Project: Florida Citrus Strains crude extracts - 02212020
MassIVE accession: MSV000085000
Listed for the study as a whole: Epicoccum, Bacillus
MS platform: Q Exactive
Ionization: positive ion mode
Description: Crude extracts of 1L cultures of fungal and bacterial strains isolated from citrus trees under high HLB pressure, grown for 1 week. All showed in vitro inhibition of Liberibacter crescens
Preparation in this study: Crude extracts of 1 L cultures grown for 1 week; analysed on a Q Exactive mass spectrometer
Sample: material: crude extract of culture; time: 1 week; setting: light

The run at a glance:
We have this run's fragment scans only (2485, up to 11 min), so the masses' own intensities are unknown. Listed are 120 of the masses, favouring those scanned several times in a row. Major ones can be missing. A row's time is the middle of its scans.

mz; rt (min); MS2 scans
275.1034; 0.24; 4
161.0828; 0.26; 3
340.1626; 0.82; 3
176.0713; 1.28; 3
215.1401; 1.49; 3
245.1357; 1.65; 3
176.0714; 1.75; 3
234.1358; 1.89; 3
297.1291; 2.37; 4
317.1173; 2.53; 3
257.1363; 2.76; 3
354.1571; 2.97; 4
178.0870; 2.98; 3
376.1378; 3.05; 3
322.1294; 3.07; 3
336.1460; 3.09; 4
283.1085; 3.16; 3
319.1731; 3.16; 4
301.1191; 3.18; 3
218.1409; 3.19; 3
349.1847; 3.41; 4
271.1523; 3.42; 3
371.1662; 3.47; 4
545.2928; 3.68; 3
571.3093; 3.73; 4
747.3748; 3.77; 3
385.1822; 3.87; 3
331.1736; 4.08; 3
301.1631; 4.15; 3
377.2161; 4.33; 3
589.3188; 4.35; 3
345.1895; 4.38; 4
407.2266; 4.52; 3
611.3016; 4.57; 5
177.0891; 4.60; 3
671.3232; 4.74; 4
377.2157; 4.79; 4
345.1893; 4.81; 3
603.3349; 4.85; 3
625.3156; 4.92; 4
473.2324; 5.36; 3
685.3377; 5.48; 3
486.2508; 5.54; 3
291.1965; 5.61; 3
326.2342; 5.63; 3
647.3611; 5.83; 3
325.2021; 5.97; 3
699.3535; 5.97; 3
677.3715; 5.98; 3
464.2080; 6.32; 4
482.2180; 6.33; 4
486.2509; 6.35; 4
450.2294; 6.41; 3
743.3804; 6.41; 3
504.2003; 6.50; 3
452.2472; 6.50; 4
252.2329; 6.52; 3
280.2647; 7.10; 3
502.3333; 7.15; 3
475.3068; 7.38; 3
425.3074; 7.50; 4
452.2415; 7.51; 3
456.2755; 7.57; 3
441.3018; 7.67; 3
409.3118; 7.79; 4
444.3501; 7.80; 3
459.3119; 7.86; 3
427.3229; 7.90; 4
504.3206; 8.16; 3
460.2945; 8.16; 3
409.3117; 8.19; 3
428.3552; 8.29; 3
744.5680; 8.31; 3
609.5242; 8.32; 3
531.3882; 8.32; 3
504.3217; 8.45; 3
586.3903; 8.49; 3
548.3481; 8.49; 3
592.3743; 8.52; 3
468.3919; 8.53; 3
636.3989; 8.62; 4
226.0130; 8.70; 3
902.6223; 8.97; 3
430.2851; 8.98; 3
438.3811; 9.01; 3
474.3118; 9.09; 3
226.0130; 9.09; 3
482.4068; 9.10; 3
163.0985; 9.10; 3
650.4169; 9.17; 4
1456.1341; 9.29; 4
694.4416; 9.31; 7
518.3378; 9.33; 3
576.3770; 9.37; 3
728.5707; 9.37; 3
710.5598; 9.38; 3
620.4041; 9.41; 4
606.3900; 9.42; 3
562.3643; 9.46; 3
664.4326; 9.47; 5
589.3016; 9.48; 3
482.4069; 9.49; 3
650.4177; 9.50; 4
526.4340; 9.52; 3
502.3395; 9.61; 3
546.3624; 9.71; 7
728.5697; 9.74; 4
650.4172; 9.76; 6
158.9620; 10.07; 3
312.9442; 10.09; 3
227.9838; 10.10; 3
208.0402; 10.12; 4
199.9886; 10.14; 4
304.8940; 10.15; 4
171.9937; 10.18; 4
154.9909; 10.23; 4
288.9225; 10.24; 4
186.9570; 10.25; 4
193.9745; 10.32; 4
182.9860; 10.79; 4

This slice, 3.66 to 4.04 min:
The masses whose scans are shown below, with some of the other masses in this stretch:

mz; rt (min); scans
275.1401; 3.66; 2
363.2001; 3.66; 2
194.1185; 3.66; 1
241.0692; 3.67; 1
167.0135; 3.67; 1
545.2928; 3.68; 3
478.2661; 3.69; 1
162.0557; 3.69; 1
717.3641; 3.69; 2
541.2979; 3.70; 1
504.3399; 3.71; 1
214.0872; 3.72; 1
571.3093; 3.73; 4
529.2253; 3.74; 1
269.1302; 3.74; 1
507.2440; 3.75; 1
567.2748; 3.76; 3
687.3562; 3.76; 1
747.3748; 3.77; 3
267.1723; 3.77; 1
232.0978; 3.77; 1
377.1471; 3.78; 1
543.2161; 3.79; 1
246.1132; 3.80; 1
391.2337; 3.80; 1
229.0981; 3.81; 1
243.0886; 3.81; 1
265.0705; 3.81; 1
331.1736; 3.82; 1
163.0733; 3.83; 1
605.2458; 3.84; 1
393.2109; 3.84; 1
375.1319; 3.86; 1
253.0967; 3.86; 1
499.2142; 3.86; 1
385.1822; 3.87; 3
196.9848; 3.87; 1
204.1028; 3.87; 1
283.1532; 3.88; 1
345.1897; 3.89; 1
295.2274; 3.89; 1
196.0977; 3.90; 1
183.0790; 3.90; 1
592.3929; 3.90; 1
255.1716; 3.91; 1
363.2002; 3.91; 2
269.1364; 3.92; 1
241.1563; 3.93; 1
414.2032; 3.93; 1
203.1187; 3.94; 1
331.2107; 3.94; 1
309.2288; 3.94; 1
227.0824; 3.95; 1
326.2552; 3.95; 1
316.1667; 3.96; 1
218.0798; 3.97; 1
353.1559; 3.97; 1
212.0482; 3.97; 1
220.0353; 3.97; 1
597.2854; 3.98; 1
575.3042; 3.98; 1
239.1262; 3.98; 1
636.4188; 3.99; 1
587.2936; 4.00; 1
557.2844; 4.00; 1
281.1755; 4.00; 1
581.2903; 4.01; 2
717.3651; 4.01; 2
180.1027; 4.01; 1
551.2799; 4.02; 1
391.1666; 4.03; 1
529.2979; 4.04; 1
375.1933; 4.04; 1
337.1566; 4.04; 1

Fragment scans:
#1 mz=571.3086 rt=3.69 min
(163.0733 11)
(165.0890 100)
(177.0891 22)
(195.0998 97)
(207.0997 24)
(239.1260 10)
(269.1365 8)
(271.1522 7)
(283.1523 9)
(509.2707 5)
Tentative formulas, best first: C31H48NaO6S+, score 0.16.

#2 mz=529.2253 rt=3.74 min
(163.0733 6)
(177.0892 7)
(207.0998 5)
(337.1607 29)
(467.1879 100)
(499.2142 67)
Precursor loses CH2O to 499.2142.

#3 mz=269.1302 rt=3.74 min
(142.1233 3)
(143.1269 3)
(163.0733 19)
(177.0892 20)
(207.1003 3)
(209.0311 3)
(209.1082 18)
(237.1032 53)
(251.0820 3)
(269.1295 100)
Precursor loses CH4O to 237.1032, C2H4O2 to 209.1082.

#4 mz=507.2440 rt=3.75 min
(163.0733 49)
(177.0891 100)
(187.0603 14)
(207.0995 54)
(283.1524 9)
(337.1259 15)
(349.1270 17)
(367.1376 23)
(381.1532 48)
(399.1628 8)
Unknown.

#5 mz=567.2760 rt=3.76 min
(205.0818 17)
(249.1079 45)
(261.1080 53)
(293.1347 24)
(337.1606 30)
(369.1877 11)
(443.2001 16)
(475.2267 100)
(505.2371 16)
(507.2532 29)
Tentative composition C32H35N6O4+. This scan alone may not settle the call.
Chance of each structure for C16H17N3O2 [2M+H]+: cyclo(L-Trp-L-Pro), O=C1NC(Cc2c[nH]c3ccccc23)C(=O)N2CCCC12: 0.13; none of these: 0.87
Annotated peaks: 293.1347: C23H17+; 337.1606: C25H21O+; 369.1877: C26H25O2+; 443.2001: C27H27N2O4+; 475.2267: C29H27N6O+ (C3H8O3 lost); 505.2371: C30H29N6O2+ (C2H6O2 lost); 507.2532: C30H31N6O2+ (C2H4O2 lost)

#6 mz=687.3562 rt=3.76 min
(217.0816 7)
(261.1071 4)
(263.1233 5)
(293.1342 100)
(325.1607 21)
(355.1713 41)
C24H48N12NaO10+; most likely C12H24N6O5 as [2M+Na]+. No structure assigned. This ion alone may not settle the call.

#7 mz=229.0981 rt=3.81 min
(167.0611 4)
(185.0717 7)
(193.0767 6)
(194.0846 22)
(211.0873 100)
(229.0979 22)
Ion formula C13H13N2O2+; adduct and structure open.
Annotated peaks: 167.0611: C11H7N2+ (C2H6O2 lost); 185.0717: C11H9N2O+ (C2H4O lost); 193.0767: C13H9N2+ (2 H2O lost); 194.0846: C13H10N2+•; 211.0873: C13H11N2O+ (H2O lost); 229.0979: C13H13N2O2+ (precursor)

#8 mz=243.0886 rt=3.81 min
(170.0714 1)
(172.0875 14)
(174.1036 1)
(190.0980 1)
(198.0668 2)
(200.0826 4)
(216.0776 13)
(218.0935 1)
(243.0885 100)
Neutral formula C12H10N4O2 ([M+H]+); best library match lumichrome, SMILES Cc1cc2nc3nc(O)nc(O)c3nc2cc1C.
Annotated peaks: 172.0875: C10H10N3+ (C2HNO2 lost); 198.0668: C11H8N3O+ (CH3NO lost); 200.0826: C11H10N3O+ (HNCO lost); 216.0776: C11H10N3O2+ (HCN lost); 243.0885: C12H11N4O2+ (precursor)

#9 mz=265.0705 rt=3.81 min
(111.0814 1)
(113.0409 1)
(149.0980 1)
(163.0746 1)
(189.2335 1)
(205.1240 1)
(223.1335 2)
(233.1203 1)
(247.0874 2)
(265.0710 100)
Elutes with scan 8, and together they fit one molecule, C12H10N4O2, as [M+H]+ there and [M+Na]+ here. That would make the ion C12H10N4NaO2+.

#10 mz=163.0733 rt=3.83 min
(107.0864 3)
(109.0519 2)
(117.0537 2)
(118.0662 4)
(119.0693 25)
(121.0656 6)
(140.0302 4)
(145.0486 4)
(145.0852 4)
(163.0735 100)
Small ions: 121.0656 C8H9O+, 118.0662 C8H8N+, 107.0864 C8H11+.

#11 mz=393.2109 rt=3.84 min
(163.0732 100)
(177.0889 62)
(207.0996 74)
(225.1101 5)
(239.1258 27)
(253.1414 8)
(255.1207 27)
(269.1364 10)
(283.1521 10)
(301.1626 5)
Tentatively COCOCN(CO)c1nc(N(CO)COC)nc(N(COC)COC)n1 or a related isomer (C14H28N6O7, [M+H]+).
Chance of each structure for C14H28N6O7 [M+H]+: COCOCN(CO)c1nc(N(CO)COC)nc(N(COC)COC)n1: 0.18; none of these: 0.82
Annotated peaks: 225.1101: C7H17N2O6+; 239.1258: C8H19N2O6+; 253.1414: C9H21N2O6+; 255.1207: C8H19N2O7+; 269.1364: C9H21N2O7+; 301.1626: C11H21N6O4+ (C3H8O3 lost)

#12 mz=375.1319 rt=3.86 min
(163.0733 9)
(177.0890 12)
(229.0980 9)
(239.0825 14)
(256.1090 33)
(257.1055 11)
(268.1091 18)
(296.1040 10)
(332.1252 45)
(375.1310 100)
Tentatively CC1CN2c3ccc([N+](=O)[O-])cc3CC3(C(=O)NC(=O)NC3=O)C2C(C)O1 (C17H18N4O6, [M+H]+).
Chance of each structure for C17H18N4O6 [M+H]+: CC1CN2c3ccc([N+](=O)[O-])cc3CC3(C(=O)NC(=O)NC3=O)C2C(C)O1: 0.68; none of these: 0.32
Annotated peaks: 229.0980: C13H13N2O2+; 239.0825: C14H11N2O2+; 256.1090: C14H14N3O2+; 257.1055: C13H13N4O2+; 268.1091: C15H14N3O2+; 296.1040: C16H14N3O3+ (CH5NO3 lost); 332.1252: C16H18N3O5+ (HNCO lost); 375.1310: C17H19N4O6+ (precursor)

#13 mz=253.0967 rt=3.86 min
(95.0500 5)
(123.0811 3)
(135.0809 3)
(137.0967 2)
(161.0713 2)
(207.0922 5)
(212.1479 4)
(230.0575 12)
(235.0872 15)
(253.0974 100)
Precursor loses H2O to 235.0872, CH2O2 to 207.0922. Small ions: 137.0967 C9H13O+, 123.0811 C8H11O+, 95.0500 C6H7O+.

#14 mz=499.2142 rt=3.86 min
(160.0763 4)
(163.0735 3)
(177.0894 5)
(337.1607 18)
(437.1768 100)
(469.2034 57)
Precursor loses CH2O to 469.2034, C6H10O5 to 337.1607.

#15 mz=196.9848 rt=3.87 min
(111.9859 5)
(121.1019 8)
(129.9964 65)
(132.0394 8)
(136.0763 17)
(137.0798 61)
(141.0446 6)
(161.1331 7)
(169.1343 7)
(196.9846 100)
Not annotated.

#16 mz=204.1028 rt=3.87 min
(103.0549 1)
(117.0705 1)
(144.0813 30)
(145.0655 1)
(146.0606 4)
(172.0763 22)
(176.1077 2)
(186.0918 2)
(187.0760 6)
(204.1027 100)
Ion formula C12H14NO2+; adduct and structure open.
Annotated peaks: 103.0549: C8H7+; 117.0705: C9H9+ (C3H5NO2 lost); 144.0813: C10H10N+ (C2H4O2 lost); 145.0655: C10H9O+ (C2H5NO lost); 146.0606: C9H8NO+ (C3H6O lost); 172.0763: C11H10NO+ (CH4O lost); 176.1077: C11H14NO+ (CO lost); 186.0918: C12H12NO+ (H2O lost); 187.0760: C12H11O2+ (NH3 lost); 204.1027: C12H14NO2+ (precursor)

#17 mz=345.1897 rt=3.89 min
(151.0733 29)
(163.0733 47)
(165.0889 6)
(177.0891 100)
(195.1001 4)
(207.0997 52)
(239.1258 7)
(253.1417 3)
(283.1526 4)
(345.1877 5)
Tentative composition C13H25N6O5+. This ion alone may not settle the call.
Annotated peaks: 163.0733: C6H7N6+; 165.0889: C6H9N6+; 177.0891: C7H9N6+; 195.1001: C7H11N6O+; 239.1258: C9H15N6O2+; 283.1526: C11H19N6O3+ (C2H6O2 lost); 345.1877: C13H25N6O5+ (precursor)

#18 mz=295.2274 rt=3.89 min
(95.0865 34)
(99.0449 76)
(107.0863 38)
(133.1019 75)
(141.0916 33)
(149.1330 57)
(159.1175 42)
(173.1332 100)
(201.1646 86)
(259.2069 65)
C18H31O3+; most likely C18H30O3 as [M+H]+. No structure assigned.
Annotated peaks: 95.0865: C7H11+; 99.0449: C5H7O2+; 107.0863: C8H11+; 133.1019: C10H13+; 141.0916: C8H13O2+; 149.1330: C11H17+; 159.1175: C12H15+; 201.1646: C15H21+; 259.2069: C18H27O+ (2 H2O lost)

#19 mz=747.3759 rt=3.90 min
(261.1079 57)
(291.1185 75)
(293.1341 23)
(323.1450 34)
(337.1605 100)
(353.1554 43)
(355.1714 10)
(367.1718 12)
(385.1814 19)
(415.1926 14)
Tentative composition C26H52N12NaO12+.

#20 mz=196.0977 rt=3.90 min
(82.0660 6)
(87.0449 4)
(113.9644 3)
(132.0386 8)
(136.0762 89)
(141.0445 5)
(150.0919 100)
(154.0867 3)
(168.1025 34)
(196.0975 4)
Ion formula C10H14NO3+; adduct and structure open.
Annotated peaks: 82.0660: C5H8N+; 87.0449: C4H7O2+; 136.0762: C8H10NO+ (C2H4O2 lost); 150.0919: C9H12NO+ (CH2O2 lost); 168.1025: C9H14NO2+ (CO lost); 196.0975: C10H14NO3+ (precursor)

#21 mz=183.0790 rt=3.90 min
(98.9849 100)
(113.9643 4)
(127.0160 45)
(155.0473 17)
C6H15O4P, seen as [M+H]+; assigned to Triethyl phosphate, CCOP(=O)(OCC)OCC.
Chance of each structure for C6H15O4P [M+H]+: Triethyl phosphate, CCOP(=O)(OCC)OCC: 0.98; none of these: 0.02
Annotated peaks: 98.9849: H4O4P+ (C6H12 lost); 127.0160: C2H8O4P+ (C4H8 lost); 155.0473: C4H12O4P+ (C2H4 lost)

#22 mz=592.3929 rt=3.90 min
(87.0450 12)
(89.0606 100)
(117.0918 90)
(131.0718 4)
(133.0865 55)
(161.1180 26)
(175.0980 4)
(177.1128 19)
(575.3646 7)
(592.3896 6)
Tentatively CCOCCOCCOCCOCCOCCOCCOCCOCCOCCOCCOCCOCCO (C26H54O13, [M+NH4]+).
Chance of each structure for C26H54O13 [M+NH4]+: CCOCCOCCOCCOCCOCCOCCOCCOCCOCCOCCOCCOCCO: 0.60; none of these: 0.40
Annotated peaks: 87.0450: C4H7O2+; 89.0606: C4H9O2+; 117.0918: C6H13O2+; 131.0718: C6H11O3+; 133.0865: C6H13O3+; 161.1180: C8H17O3+; 175.0980: C8H15O4+; 177.1128: C8H17O4+; 575.3646: C26H55O13+ (NH3 lost); 592.3896: C26H58NO13+ (precursor)

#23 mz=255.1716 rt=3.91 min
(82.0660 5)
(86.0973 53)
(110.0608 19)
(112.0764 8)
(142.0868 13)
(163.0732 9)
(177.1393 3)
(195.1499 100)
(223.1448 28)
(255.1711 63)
Formula C13H22N2O3 ([M+H]+), rings plus double bonds: 4. No structure assigned.
Annotated peaks: 82.0660: C5H8N+; 86.0973: C5H12N+; 110.0608: C6H8NO+; 112.0764: C6H10NO+; 142.0868: C7H12NO2+; 195.1499: C11H19N2O+ (C2H4O2 lost); 223.1448: C12H19N2O2+ (CH4O lost); 255.1711: C13H23N2O3+ (precursor)

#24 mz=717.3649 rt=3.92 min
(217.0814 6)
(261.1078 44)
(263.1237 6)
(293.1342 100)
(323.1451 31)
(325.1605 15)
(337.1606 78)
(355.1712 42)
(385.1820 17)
Tentative formulas, best first: C34H57N2O12S+, score 0.32.

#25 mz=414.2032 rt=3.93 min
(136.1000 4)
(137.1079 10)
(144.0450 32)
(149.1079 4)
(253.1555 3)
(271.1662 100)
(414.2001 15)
C22H28N3O5+; most likely C22H27N3O5 as [M+H]+. No structure assigned.
Annotated peaks: 137.1079: C8H13N2+; 144.0450: C9H6NO+; 271.1662: C13H23N2O4+; 414.2001: C22H28N3O5+ (precursor)

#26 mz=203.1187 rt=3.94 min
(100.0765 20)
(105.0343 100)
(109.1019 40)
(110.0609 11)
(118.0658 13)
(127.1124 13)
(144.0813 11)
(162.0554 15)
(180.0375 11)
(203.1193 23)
Ion formula C12H15N2O+; adduct and structure open.
Annotated peaks: 100.0765: C5H10NO+; 105.0343: C7H5O+ (C5H10N2 lost); 109.1019: C8H13+ (C4H2N2O lost); 110.0609: C6H8NO+ (C6H7N lost); 118.0658: C8H8N+ (C4H7NO lost); 144.0813: C10H10N+ (C2H5NO lost); 203.1193: C12H15N2O+ (precursor)

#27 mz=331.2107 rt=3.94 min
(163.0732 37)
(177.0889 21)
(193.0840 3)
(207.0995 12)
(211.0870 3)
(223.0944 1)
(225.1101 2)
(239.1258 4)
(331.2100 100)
C15H32NaO6+; most likely C15H32O6 as [M+Na]+. No structure assigned. This ion alone may not settle the call.

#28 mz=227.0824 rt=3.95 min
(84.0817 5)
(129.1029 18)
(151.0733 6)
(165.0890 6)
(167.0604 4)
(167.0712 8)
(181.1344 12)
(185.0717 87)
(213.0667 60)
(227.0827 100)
C13H11N2O2+; most likely C13H10N2O2 as [M+H]+. No structure assigned.
Chance of each structure for C13H10N2O2 [M+H]+: methyl 9H-pyrido[3,4-b]indole-3-carboxylate, COC(=O)c1cc2c(cn1)[nH]c1ccccc12: 0.42; COC(=O)c1nccc2c1[nH]c1ccccc12: 0.16; methyl 1H-benzo[f]benzimidazole-2-carboxylate, COC(=O)c1nc2cc3ccccc3cc2[nH]1: 0.04; none of these: 0.38
Annotated peaks: 167.0604: C11H7N2+ (C2H4O2 lost); 185.0717: C11H9N2O+ (C2H2O lost); 213.0667: C12H9N2O2+ (CH2 lost); 227.0827: C13H11N2O2+ (precursor)

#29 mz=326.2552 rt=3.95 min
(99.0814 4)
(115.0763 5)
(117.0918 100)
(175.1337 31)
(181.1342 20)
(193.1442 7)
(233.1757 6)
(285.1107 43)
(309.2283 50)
Appears at about the same time as scan 27, and the two masses fit one molecule, C15H32O6, as [M+Na]+ there and [M+NH4]+ here. Tentatively PPG (5), CC(O)COC(C)COC(C)COC(C)COC(C)CO or a related isomer (C15H32O6, [M+NH4]+).
Chance of each structure for C15H32O6 [M+NH4]+: PPG (5), CC(O)COC(C)COC(C)COC(C)COC(C)CO: 0.32; OCCCOCCCOCCCOCCCOCCCO: 0.22; CC(O)COCC(C)OCC(C)OCC(C)OCC(C)O (in silico): 0.06; CC(O)COC(C)COCC(C)OCC(C)OCC(C)O: 0.04; CC(O)COCC(C)OC(C)COCC(C)OC(C)CO: 0.03; none of these: 0.33
Annotated peaks: 99.0814: C6H11O+; 115.0763: C6H11O2+; 117.0918: C6H13O2+; 175.1337: C9H19O3+; 193.1442: C9H21O4+; 233.1757: C12H25O4+; 309.2283: C15H33O6+ (NH3 lost)

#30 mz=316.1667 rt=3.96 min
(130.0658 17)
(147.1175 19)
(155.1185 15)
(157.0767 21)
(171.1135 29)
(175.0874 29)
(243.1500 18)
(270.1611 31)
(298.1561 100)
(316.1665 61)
[M+H]+ of C17H21N3O3; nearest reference CC(C)CC1NC(=O)C2CC3(O)c4ccccc4NC3N2C1=O, or a close isomer.
Annotated peaks: 130.0658: C9H8N+; 155.1185: C8H15N2O+; 157.0767: C10H9N2+; 171.1135: C8H15N2O2+; 175.0874: C10H11N2O+; 243.1500: C15H19N2O+ (C2H3NO2 lost); 270.1611: C16H20N3O+ (CH2O2 lost); 298.1561: C17H20N3O2+ (H2O lost); 316.1665: C17H22N3O3+ (precursor)

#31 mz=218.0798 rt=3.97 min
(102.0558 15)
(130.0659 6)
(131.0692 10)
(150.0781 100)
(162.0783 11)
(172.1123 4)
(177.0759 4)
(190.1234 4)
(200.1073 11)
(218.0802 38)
Ion formula C10H13NNaO3+; adduct and structure open. This ion alone may not settle the call.

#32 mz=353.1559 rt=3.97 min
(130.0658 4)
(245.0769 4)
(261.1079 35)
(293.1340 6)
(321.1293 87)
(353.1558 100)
Tentative composition C12H22N6NaO5+. This ion alone may not settle the call.
Annotated peaks: 130.0658: C9H8N+; 261.1079: C9H14N6NaO2+ (C3H8O3 lost); 293.1340: C10H18N6NaO3+ (C2H4O2 lost); 321.1293: C11H18N6NaO4+ (CH4O lost); 353.1558: C12H22N6NaO5+ (precursor)

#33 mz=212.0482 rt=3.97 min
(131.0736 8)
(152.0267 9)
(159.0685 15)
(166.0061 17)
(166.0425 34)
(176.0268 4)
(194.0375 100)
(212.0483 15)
C10H11ClNO2+; most likely C10H10ClNO2 as [M+H]+. No structure assigned.
Chance of each structure for C10H10ClNO2 [M+H]+: 5-chloro-3-(2-hydroxyethyl)-1,3-dihydroindol-2-one, O=C1Nc2ccc(Cl)cc2C1CCO: 0.10; N-(4-chloro-2-methylphenyl)-2-oxopropanamide, CC(=O)C(=O)Nc1ccc(Cl)cc1C: 0.04; none of these: 0.86
Annotated peaks: 152.0267: C8H7ClN+ (C2H4O2 lost); 159.0685: C10H9NO+•; 166.0061: C8H5ClNO+ (C2H6O lost); 166.0425: C9H9ClN+ (CH2O2 lost); 194.0375: C10H9ClNO+ (H2O lost); 212.0483: C10H11ClNO2+ (precursor)

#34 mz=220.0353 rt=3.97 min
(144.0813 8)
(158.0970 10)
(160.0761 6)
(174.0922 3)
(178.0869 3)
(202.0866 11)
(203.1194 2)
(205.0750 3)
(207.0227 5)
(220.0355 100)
Not annotated.

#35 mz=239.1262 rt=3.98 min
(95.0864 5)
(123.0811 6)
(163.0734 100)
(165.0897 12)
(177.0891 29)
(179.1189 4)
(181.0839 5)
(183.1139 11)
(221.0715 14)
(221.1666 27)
Tentative composition C11H20NaO4+. This scan alone may not settle the call.
Chance of each structure for C11H20O4 [M+Na]+: 1-acetyloxyheptyl acetate, CCCCCCC(OC(C)=O)OC(C)=O: 0.12; none of these: 0.88
Annotated peaks: 95.0864: C7H11+; 123.0811: C8H11O+; 163.0734: C8H12NaO2+ (C3H8O2 lost); 165.0897: C8H14NaO2+ (C3H6O2 lost); 177.0891: C9H14NaO2+ (C2H6O2 lost); 181.0839: C8H14NaO3+ (C3H6O lost)

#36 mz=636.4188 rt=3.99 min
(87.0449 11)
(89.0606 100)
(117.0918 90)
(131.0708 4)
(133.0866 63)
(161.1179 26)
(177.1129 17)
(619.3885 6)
Tentatively CCOCCOCCOCCOCCOCCOCCOCCOCCOCCOCCOCCOCCOCCO (C28H58O14, [M+NH4]+).
Chance of each structure for C28H58O14 [M+NH4]+: CCOCCOCCOCCOCCOCCOCCOCCOCCOCCOCCOCCOCCOCCO: 0.66; none of these: 0.34
Annotated peaks: 87.0449: C4H7O2+; 89.0606: C4H9O2+; 117.0918: C6H13O2+; 131.0708: C6H11O3+; 133.0866: C6H13O3+; 161.1179: C8H17O3+; 177.1129: C8H17O4+

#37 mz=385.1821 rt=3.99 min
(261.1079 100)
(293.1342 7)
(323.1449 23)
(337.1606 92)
Tentative composition C13H26N6NaO6+.
Chance of each structure for C13H26N6O6 [M+Na]+: COCN(COC)c1nc(N(CO)CO)nc(N(COC)COC)n1: 0.32; COCN(CO)c1nc(N(CO)COC)nc(N(COC)COC)n1: 0.12; none of these: 0.56
Annotated peaks: 261.1079: C8H18N2NaO6+; 293.1342: C10H18N6NaO3+ (C3H8O3 lost); 323.1449: C11H20N6NaO4+ (C2H6O2 lost); 337.1606: C12H22N6NaO4+ (CH4O2 lost)

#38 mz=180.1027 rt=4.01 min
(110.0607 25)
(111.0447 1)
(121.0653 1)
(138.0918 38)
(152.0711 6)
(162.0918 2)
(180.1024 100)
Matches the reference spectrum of phenacetin. Formula C10H13NO2, ion [M+H]+, structure CCOc1ccc(NC(C)=O)cc1. Alternative with the same formula: propham (CC(C)OC(=O)Nc1ccccc1).
Annotated peaks: 110.0607: C6H8NO+ (C4H6O lost); 138.0918: C8H12NO+ (C2H2O lost); 152.0711: C8H10NO2+ (C2H4 lost); 162.0918: C10H12NO+ (H2O lost); 180.1024: C10H14NO2+ (precursor)

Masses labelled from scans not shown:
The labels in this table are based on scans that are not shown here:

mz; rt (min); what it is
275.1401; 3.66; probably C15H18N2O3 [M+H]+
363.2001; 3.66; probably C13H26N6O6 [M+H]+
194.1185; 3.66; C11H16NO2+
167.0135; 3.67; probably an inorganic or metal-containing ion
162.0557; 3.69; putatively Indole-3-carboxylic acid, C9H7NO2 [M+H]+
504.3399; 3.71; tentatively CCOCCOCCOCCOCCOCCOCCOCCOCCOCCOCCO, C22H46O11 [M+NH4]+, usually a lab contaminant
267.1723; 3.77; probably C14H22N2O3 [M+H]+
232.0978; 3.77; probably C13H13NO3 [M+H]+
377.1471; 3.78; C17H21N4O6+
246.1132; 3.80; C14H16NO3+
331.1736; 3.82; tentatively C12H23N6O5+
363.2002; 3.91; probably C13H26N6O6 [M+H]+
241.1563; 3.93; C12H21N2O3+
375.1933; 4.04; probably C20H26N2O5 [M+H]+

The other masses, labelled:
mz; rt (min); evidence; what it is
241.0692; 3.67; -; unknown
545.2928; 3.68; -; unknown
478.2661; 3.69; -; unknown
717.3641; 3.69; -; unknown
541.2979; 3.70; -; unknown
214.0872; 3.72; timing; probably [M+H-H2O]+ of the molecule that gives 232.0978 (C13H13NO3)
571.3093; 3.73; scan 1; unknown
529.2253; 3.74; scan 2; unknown
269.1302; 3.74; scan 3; unknown
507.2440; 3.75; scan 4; unknown
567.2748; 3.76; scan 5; tentatively C32H35N6O4+
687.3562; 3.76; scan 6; probably C12H24N6O5 [2M+Na]+
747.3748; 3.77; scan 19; tentatively C26H52N12NaO12+
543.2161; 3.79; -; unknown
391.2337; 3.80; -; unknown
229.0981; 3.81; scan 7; C13H13N2O2+
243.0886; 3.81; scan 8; putatively lumichrome, C12H10N4O2 [M+H]+
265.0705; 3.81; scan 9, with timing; probably [M+Na]+ of the molecule that gives 243.0886 (putatively lumichrome)
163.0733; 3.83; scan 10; unknown
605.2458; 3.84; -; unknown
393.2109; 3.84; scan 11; tentatively COCOCN(CO)c1nc(N(CO)COC)nc(N(COC)COC)n1 or an isomer, C14H28N6O7 [M+H]+, usually a lab contaminant
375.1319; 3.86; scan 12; tentatively CC1CN2c3ccc([N+](=O)[O-])cc3CC3(C(=O)NC(=O)NC3=O)C2C(C)O1, C17H18N4O6 [M+H]+
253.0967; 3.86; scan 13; unknown
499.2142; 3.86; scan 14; unknown
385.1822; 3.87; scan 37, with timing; probably [M+Na]+ of the molecule that gives 363.2002 (C13H26N6O6)
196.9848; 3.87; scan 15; unknown
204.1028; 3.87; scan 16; C12H14NO2+
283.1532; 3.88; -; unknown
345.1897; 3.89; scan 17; tentatively C13H25N6O5+
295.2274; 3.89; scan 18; probably C18H30O3 [M+H]+
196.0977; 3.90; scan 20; C10H14NO3+
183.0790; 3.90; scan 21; Triethyl phosphate, C6H15O4P [M+H]+, usually a lab contaminant
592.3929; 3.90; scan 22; tentatively CCOCCOCCOCCOCCOCCOCCOCCOCCOCCOCCOCCOCCO, C26H54O13 [M+NH4]+, usually a lab contaminant
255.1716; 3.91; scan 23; probably C13H22N2O3 [M+H]+
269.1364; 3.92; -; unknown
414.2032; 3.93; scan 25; probably C22H27N3O5 [M+H]+
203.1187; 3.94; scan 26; C12H15N2O+
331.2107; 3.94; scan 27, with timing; probably [M+Na]+ of the molecule that gives 326.2552 (tentatively PPG (5) or an isomer), usually a lab contaminant
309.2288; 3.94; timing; probably [M+H]+ of the molecule that gives 326.2552 (tentatively PPG (5) or an isomer), usually a lab contaminant
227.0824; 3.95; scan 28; probably C13H10N2O2 [M+H]+
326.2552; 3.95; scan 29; tentatively PPG (5) or an isomer, C15H32O6 [M+NH4]+, usually a lab contaminant
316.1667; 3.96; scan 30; tentatively CC(C)CC1NC(=O)C2CC3(O)c4ccccc4NC3N2C1=O or an isomer, C17H21N3O3 [M+H]+
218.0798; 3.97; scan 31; probably C10H13NNaO3+
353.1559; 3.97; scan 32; tentatively C12H22N6NaO5+
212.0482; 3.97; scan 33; probably C10H10ClNO2 [M+H]+
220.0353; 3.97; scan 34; unknown
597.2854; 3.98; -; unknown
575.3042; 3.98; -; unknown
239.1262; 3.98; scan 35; tentatively C11H20NaO4+
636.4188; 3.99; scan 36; tentatively CCOCCOCCOCCOCCOCCOCCOCCOCCOCCOCCOCCOCCOCCO, C28H58O14 [M+NH4]+, usually a lab contaminant
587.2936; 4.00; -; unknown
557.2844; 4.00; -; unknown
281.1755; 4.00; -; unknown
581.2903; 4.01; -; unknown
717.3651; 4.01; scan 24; unknown
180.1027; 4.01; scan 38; putatively phenacetin or an isomer, C10H13NO2 [M+H]+
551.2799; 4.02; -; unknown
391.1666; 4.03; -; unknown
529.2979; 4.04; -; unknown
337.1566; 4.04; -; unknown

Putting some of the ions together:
- At 3.77 min, 2 masses probably come from one molecule, C13H13NO3: 232.0978 [M+H]+ and 214.0872 [M+H-H2O]+.
- At 3.81 min, 2 masses probably come from one molecule, putatively lumichrome (C12H10N4O2): 243.0886 [M+H]+ and 265.0705 [M+Na]+.
- At 3.91 min, 2 masses probably come from one molecule, C13H26N6O6: 363.2002 [M+H]+ and 385.1822 [M+Na]+.
- At 3.95 min, 3 masses probably come from one molecule, tentatively PPG (5) or an isomer (C15H32O6), usually a lab contaminant: 326.2552 [M+NH4]+, 309.2288 [M+H]+ and 331.2107 [M+Na]+.